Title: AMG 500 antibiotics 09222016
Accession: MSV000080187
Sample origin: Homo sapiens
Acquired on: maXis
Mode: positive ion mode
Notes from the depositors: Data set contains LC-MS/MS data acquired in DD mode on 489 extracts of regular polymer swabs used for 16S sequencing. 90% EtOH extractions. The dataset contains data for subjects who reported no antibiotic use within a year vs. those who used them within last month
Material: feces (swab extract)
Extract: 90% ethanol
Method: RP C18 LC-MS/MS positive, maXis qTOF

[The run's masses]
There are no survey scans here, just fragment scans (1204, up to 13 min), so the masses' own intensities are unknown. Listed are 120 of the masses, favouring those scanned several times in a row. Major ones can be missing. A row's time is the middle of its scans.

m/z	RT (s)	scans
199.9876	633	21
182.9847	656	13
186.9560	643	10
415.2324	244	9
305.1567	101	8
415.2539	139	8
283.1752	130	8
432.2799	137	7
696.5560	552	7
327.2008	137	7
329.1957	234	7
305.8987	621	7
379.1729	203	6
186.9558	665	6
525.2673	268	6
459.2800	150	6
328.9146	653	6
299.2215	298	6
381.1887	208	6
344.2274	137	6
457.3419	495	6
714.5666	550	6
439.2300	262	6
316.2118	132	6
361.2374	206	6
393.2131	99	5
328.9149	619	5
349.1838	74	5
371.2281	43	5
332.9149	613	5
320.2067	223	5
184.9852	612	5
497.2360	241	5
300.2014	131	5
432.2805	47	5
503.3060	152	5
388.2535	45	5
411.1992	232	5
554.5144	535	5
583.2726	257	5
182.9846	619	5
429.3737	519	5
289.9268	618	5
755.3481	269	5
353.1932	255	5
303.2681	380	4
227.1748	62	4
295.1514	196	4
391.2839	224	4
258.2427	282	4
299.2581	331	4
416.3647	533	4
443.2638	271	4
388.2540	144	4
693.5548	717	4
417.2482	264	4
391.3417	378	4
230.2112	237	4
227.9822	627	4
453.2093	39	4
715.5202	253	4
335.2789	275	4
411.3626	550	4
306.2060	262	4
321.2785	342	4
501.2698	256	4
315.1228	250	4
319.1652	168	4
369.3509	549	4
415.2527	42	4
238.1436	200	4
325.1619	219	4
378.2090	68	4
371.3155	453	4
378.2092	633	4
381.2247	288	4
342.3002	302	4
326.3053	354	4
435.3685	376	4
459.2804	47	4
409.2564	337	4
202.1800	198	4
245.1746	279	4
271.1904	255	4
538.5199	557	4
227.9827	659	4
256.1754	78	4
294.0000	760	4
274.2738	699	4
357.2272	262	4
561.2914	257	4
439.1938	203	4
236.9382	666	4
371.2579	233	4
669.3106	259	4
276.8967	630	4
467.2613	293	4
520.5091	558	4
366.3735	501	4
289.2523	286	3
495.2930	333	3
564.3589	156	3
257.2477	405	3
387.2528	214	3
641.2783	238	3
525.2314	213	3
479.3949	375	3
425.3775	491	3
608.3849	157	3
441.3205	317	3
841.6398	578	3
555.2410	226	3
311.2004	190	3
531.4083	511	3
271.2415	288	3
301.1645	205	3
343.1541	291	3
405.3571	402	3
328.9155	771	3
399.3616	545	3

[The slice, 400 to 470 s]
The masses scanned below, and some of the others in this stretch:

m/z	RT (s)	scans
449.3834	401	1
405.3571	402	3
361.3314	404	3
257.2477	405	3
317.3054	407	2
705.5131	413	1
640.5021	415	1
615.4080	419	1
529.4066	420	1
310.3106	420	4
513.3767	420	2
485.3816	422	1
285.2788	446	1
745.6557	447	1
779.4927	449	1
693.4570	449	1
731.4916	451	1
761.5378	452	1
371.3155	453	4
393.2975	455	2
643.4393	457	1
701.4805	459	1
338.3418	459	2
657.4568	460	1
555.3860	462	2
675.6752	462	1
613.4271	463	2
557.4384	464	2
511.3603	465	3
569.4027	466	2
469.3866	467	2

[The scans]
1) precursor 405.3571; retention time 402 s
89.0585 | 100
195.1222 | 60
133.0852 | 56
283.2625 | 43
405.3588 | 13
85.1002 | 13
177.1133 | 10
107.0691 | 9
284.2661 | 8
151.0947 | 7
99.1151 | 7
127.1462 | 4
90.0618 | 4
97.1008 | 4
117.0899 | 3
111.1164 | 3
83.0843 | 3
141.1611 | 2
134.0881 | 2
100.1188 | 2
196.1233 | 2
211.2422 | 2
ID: [M+H]+ of C23H48O5; a weak lead is 2-[2-[2-(2-pentadecoxyethoxy)ethoxy]ethoxy]ethanol, CCCCCCCCCCCCCCCOCCOCCOCCOCCO or something close to it. (p = 0.67).
Fragment ions:
  405.3588: C23H49O5+ (precursor)
  195.1222: C8H19O5+
  151.0947: C6H15O4+
  107.0691: C4H11O3+
  85.1002: C6H13+

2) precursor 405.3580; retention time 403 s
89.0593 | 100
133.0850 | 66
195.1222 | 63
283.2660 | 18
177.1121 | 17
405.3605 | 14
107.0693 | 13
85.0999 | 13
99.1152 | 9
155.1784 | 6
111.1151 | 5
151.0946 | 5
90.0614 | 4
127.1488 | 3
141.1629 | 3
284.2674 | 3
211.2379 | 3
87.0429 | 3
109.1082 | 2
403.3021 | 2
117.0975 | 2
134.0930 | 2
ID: [M+H]+ of C23H48O5; a weak lead is 2-[2-[2-(2-pentadecoxyethoxy)ethoxy]ethoxy]ethanol, CCCCCCCCCCCCCCCOCCOCCOCCOCCO or something close to it. (p = 0.67).
Fragment ions:
  195.1222: C8H19O5+
  155.1784: C11H23+
  107.0693: C4H11O3+
  85.0999: C6H13+

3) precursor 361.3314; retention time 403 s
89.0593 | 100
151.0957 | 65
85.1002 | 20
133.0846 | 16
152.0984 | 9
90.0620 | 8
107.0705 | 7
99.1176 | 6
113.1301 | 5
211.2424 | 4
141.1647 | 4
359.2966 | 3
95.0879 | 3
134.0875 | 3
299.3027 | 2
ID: [M+H]+ of C21H44O4; a weak lead is 2-[2-(2-pentadecoxyethoxy)ethoxy]ethanol, CCCCCCCCCCCCCCCOCCOCCOCCO or something close to it. (p = 0.65). Likely class: Organooxygen compounds.
Fragment ions:
  151.0957: C6H15O4+
  107.0705: C4H11O3+
  85.1002: C6H13+

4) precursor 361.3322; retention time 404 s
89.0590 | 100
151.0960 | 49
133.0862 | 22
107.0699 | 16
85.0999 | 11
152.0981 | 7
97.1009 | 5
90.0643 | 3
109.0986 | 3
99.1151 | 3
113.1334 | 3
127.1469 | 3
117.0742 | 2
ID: [M+H]+ of C21H44O4; a weak lead is 2-[2-(2-pentadecoxyethoxy)ethoxy]ethanol, CCCCCCCCCCCCCCCOCCOCCOCCO or something close to it. This scan alone may not settle the call. (p = 0.62).
Fragment ions:
  151.0960: C6H15O4+
  107.0699: C4H11O3+
  97.1009: C7H13+
  85.0999: C6H13+

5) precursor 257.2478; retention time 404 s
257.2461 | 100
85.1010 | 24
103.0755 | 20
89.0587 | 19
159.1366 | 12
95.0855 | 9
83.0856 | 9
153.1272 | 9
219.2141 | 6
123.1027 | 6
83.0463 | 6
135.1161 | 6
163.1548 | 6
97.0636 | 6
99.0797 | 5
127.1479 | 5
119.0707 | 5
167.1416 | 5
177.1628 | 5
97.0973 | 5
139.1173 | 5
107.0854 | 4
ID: Composition C16H33O2+; not identified further. (p = 0.99). Likely class: Fatty Acyls.
Fragment ions:
  257.2461: C16H33O2+ (precursor)
  177.1628: C13H21+
  159.1366: C9H19O2+ (C7H14 lost)
  135.1161: C10H15+
  127.1479: C9H19+
  107.0854: C8H11+
  103.0755: C5H11O2+
  99.0797: C6H11O+
  97.0636: C6H9O+
  95.0855: C7H11+
  85.1010: C6H13+
  83.0856: C6H11+
Candidates for C16H32O2 [M+H]+, with the chance of each:
  Methyl pentadecanoate, CCCCCCCCCCCCCCC(=O)OC 0.10
  something else 0.90

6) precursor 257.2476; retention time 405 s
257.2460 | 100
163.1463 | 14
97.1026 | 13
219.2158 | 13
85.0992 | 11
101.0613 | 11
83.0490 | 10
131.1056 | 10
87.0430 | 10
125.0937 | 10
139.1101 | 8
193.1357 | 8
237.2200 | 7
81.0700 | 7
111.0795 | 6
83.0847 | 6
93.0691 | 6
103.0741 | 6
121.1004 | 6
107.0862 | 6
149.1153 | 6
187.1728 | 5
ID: Composition C16H33O2+; not identified further.

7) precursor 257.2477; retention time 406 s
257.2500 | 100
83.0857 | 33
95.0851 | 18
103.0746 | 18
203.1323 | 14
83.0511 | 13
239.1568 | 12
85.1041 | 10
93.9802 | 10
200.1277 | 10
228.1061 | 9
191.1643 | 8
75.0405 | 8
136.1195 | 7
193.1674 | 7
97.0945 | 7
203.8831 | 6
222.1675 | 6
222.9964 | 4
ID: Small ions: 103.0746 C5H11O2+, 83.0857 C6H11+. Candidate ion formulas, none certain: C16H33O2+ 0.11. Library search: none.

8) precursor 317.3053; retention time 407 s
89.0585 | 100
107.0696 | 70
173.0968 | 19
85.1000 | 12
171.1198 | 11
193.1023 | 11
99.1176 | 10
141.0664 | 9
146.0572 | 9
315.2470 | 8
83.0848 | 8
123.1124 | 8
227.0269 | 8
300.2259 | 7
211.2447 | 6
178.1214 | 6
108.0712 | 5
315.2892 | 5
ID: Small ions: 107.0696 C4H11O3+, 89.0585 C4H9O2+, 85.1000 C6H13+, 83.0848 C6H11+. Possible markers: 89.0585 (polyethylene glycol unit). Candidate ion formulas, none certain: C19H41O3+ 0.47. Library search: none.

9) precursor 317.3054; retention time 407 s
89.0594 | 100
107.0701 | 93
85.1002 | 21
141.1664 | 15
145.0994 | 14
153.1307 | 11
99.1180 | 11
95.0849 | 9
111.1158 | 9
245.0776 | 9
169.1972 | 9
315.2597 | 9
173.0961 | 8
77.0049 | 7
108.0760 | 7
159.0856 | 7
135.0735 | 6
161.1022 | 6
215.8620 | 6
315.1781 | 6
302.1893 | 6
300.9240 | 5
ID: Candidate ion formulas, none certain: C19H41O3+ 0.60. If right, neutral C19H40O3, [M+H]+. Under C19H41O3+: fragments: 111.1158 C8H15+, 107.0701 C4H11O3+, 95.0849 C7H11+, 85.1002 C6H13+. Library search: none.

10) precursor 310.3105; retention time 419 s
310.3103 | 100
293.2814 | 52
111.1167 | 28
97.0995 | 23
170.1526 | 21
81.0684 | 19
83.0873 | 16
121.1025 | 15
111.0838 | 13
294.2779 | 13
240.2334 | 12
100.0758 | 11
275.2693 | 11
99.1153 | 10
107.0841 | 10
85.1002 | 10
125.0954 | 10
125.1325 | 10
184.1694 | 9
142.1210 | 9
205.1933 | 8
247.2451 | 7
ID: Tentatively the lipid FA 20:1 amide (C20H39NO, [M+H]+). (p = 0.64).
Fragment ions:
  310.3103: C20H40NO+ (precursor)
  294.2779: C19H36NO+ (CH4 lost)
  293.2814: C20H37O+ (NH3 lost)
  184.1694: C11H22NO+
  170.1526: C10H20NO+
  142.1210: C8H16NO+
  125.1325: C9H17+
  125.0954: C8H13O+
  111.1167: C8H15+
  107.0841: C8H11+
  100.0758: C5H10NO+
  99.1153: C7H15+
  85.1002: C6H13+

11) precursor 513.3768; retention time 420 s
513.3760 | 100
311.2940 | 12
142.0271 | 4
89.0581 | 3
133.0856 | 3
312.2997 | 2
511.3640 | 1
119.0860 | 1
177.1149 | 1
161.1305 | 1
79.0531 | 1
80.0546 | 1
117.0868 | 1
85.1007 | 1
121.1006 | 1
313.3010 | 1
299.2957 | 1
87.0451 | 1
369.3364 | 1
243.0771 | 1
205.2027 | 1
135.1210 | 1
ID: Small ions: 133.0856 C6H13O3+, 121.1006 C9H13+, 85.1007 C6H13+, 79.0531 C6H7+. Possible markers: 133.0856 (polyethylene glycol unit). No formula scored well. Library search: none.

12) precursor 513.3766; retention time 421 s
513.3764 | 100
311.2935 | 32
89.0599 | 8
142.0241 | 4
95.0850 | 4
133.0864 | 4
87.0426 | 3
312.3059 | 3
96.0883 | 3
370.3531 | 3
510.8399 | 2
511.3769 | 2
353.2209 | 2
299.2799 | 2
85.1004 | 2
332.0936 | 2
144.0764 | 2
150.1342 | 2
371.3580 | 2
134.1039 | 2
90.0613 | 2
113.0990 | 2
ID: Small ions: 95.0850 C7H11+, 85.1004 C6H13+. No formula scored well. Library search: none.

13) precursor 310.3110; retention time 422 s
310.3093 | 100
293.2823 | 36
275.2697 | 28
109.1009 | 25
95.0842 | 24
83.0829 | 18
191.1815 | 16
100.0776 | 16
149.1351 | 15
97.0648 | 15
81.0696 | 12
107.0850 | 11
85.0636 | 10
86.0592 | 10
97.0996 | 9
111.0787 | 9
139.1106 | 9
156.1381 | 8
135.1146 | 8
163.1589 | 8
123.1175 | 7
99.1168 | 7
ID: Tentatively the lipid FA 20:1 amide (C20H39NO, [M+H]+).

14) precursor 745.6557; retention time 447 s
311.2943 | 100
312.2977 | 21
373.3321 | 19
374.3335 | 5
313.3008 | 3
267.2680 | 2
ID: Ion formula probably C44H89O8+. Another ion of the same compound would help confirm this.

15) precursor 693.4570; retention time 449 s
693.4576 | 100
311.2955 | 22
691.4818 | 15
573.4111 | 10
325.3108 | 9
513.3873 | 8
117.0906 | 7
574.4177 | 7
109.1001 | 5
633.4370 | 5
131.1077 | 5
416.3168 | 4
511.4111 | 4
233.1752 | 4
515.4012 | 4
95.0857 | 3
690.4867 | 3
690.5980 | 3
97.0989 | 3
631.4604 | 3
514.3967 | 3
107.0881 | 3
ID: Small ions: 117.0906 C6H13O2+, 109.1001 C8H13+. No formula scored well. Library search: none.

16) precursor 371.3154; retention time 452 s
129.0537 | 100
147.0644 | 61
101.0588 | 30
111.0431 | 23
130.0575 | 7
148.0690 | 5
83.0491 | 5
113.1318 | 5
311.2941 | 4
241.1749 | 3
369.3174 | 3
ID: [M+H]+ of C22H42O4, probably Di(2-ethylhexyl) adipate, CCCCC(CC)COC(=O)CCCCC(=O)OCC(CC)CCCC. (p = 0.71). Likely class: Fatty Acyls.
Fragment ions:
  147.0644: C6H11O4+
  129.0537: C6H9O3+
  113.1318: C8H17+ from *CC(CC)CCCC
  111.0431: C6H7O2+
  101.0588: C5H9O2+
  83.0491: C5H7O+
Candidates for C22H42O4 [M+H]+, with the chance of each:
  Di(2-ethylhexyl) adipate, CCCCC(CC)COC(=O)CCCCC(=O)OCC(CC)CCCC 0.71
  bis(2,2,4-trimethylpentyl) hexanedioate, CC(C)CC(C)(C)COC(=O)CCCCC(=O)OCC(C)(C)CC(C)C 0.05
  Dioctyl adipate, CCCCCCCCOC(=O)CCCCC(=O)OCCCCCCCC 0.04
  something else 0.20

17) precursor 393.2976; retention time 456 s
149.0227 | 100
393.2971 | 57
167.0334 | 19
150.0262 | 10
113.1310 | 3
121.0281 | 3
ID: Appears at about the same time as scan 16, and together they fit one molecule, C22H42O4, as [M+H]+ there and [M+Na]+ here. So this ion is probably C22H42NaO4+.

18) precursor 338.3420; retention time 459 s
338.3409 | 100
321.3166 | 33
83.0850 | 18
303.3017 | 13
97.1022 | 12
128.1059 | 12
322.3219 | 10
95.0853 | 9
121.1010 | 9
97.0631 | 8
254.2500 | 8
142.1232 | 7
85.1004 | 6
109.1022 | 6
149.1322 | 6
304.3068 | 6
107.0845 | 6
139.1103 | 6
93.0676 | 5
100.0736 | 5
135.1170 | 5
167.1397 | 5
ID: Composition C22H44NO+; not identified further.

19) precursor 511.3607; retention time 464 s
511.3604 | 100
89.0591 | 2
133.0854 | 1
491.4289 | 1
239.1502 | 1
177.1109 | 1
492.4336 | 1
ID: C27H52NaO7+; most likely C27H52O7 as [M+Na]+. No structure assigned. Another ion of the same compound would help confirm this. (p = 0.81)

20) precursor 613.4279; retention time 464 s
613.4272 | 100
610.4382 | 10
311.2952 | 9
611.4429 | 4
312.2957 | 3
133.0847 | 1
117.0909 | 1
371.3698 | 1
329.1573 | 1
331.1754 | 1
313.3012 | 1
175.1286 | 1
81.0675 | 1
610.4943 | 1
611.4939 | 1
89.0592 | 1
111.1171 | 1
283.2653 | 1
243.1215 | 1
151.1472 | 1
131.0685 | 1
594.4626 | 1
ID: Ion formula probably C32H62NaO9+.

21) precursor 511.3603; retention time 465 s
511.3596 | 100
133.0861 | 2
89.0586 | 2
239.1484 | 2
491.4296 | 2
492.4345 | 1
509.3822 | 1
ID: [M+Na]+ of C27H52O7; a weak lead is CCCCCCCCCCCCCCCCCC(=O)OCCOCCOCCOCCC(=O)O or something close to it. Another ion of the same compound would help confirm this. (p = 0.51).
Fragment ions:
  511.3596: C27H52NaO7+ (precursor)
  239.1484: C10H23O6+

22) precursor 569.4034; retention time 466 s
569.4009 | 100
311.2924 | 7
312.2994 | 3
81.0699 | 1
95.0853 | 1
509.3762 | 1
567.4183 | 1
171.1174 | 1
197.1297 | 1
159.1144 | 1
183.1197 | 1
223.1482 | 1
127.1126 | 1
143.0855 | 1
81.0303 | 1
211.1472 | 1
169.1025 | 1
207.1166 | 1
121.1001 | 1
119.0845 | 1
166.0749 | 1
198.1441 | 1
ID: Small ions: 121.1001 C9H13+, 119.0845 C9H11+, 95.0853 C7H11+, 81.0699 C6H9+. No formula scored well. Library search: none.

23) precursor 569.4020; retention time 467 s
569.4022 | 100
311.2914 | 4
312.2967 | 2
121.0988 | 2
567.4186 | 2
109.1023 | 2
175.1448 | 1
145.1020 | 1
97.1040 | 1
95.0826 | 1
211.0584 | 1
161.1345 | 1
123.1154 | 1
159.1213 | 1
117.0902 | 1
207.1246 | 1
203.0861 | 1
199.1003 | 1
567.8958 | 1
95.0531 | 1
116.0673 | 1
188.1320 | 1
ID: Ion formula probably C30H58NaO8+. Another ion of the same compound would help confirm this.

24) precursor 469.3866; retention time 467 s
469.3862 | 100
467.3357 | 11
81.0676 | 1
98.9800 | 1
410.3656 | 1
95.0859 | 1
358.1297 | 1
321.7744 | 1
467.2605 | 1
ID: Ion formula probably C26H54NaO5+. Another ion of the same compound would help confirm this.

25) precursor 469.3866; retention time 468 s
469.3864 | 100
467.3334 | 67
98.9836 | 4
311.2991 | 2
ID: Ion formula probably C26H54NaO5+. Another ion of the same compound would help confirm this.

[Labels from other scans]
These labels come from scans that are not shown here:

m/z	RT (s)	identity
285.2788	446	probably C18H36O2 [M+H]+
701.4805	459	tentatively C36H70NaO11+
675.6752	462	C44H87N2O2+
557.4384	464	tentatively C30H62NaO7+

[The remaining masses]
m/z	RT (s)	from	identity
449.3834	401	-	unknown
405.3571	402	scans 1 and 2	tentatively 2-[2-[2-(2-pentadecoxyethoxy)ethoxy]ethoxy]ethanol or an isomer, C23H48O5 [M+H]+, usually a lab contaminant
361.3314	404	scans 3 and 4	tentatively 2-[2-(2-pentadecoxyethoxy)ethoxy]ethanol or an isomer, C21H44O4 [M+H]+, usually a lab contaminant
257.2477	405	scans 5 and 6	C16H33O2+
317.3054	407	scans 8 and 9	unknown
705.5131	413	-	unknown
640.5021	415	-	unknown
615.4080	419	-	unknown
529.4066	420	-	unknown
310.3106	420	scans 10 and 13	tentatively FA 20:1 amide, C20H39NO [M+H]+
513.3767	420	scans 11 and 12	unknown
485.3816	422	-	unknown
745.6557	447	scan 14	tentatively C44H89O8+
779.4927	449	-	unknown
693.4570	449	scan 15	unknown
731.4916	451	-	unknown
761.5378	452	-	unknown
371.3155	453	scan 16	likely Di(2-ethylhexyl) adipate, C22H42O4 [M+H]+, usually a lab contaminant
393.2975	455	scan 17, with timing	probably [M+Na]+ of the molecule that gives 371.3155 (likely Di(2-ethylhexyl) adipate), usually a lab contaminant
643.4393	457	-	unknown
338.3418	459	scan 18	probably C22H44NO+
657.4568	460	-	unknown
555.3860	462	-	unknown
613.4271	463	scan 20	tentatively C32H62NaO9+
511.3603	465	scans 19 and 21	tentatively CCCCCCCCCCCCCCCCCC(=O)OCCOCCOCCOCCC(=O)O or an isomer, C27H52O7 [M+Na]+, usually a lab contaminant
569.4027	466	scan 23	tentatively C30H58NaO8+
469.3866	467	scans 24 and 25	tentatively C26H54NaO5+

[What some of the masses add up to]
- At 453 s, 2 masses probably come from one molecule, likely Di(2-ethylhexyl) adipate (C22H42O4), usually a lab contaminant: 371.3155 [M+H]+ and 393.2975 [M+Na]+.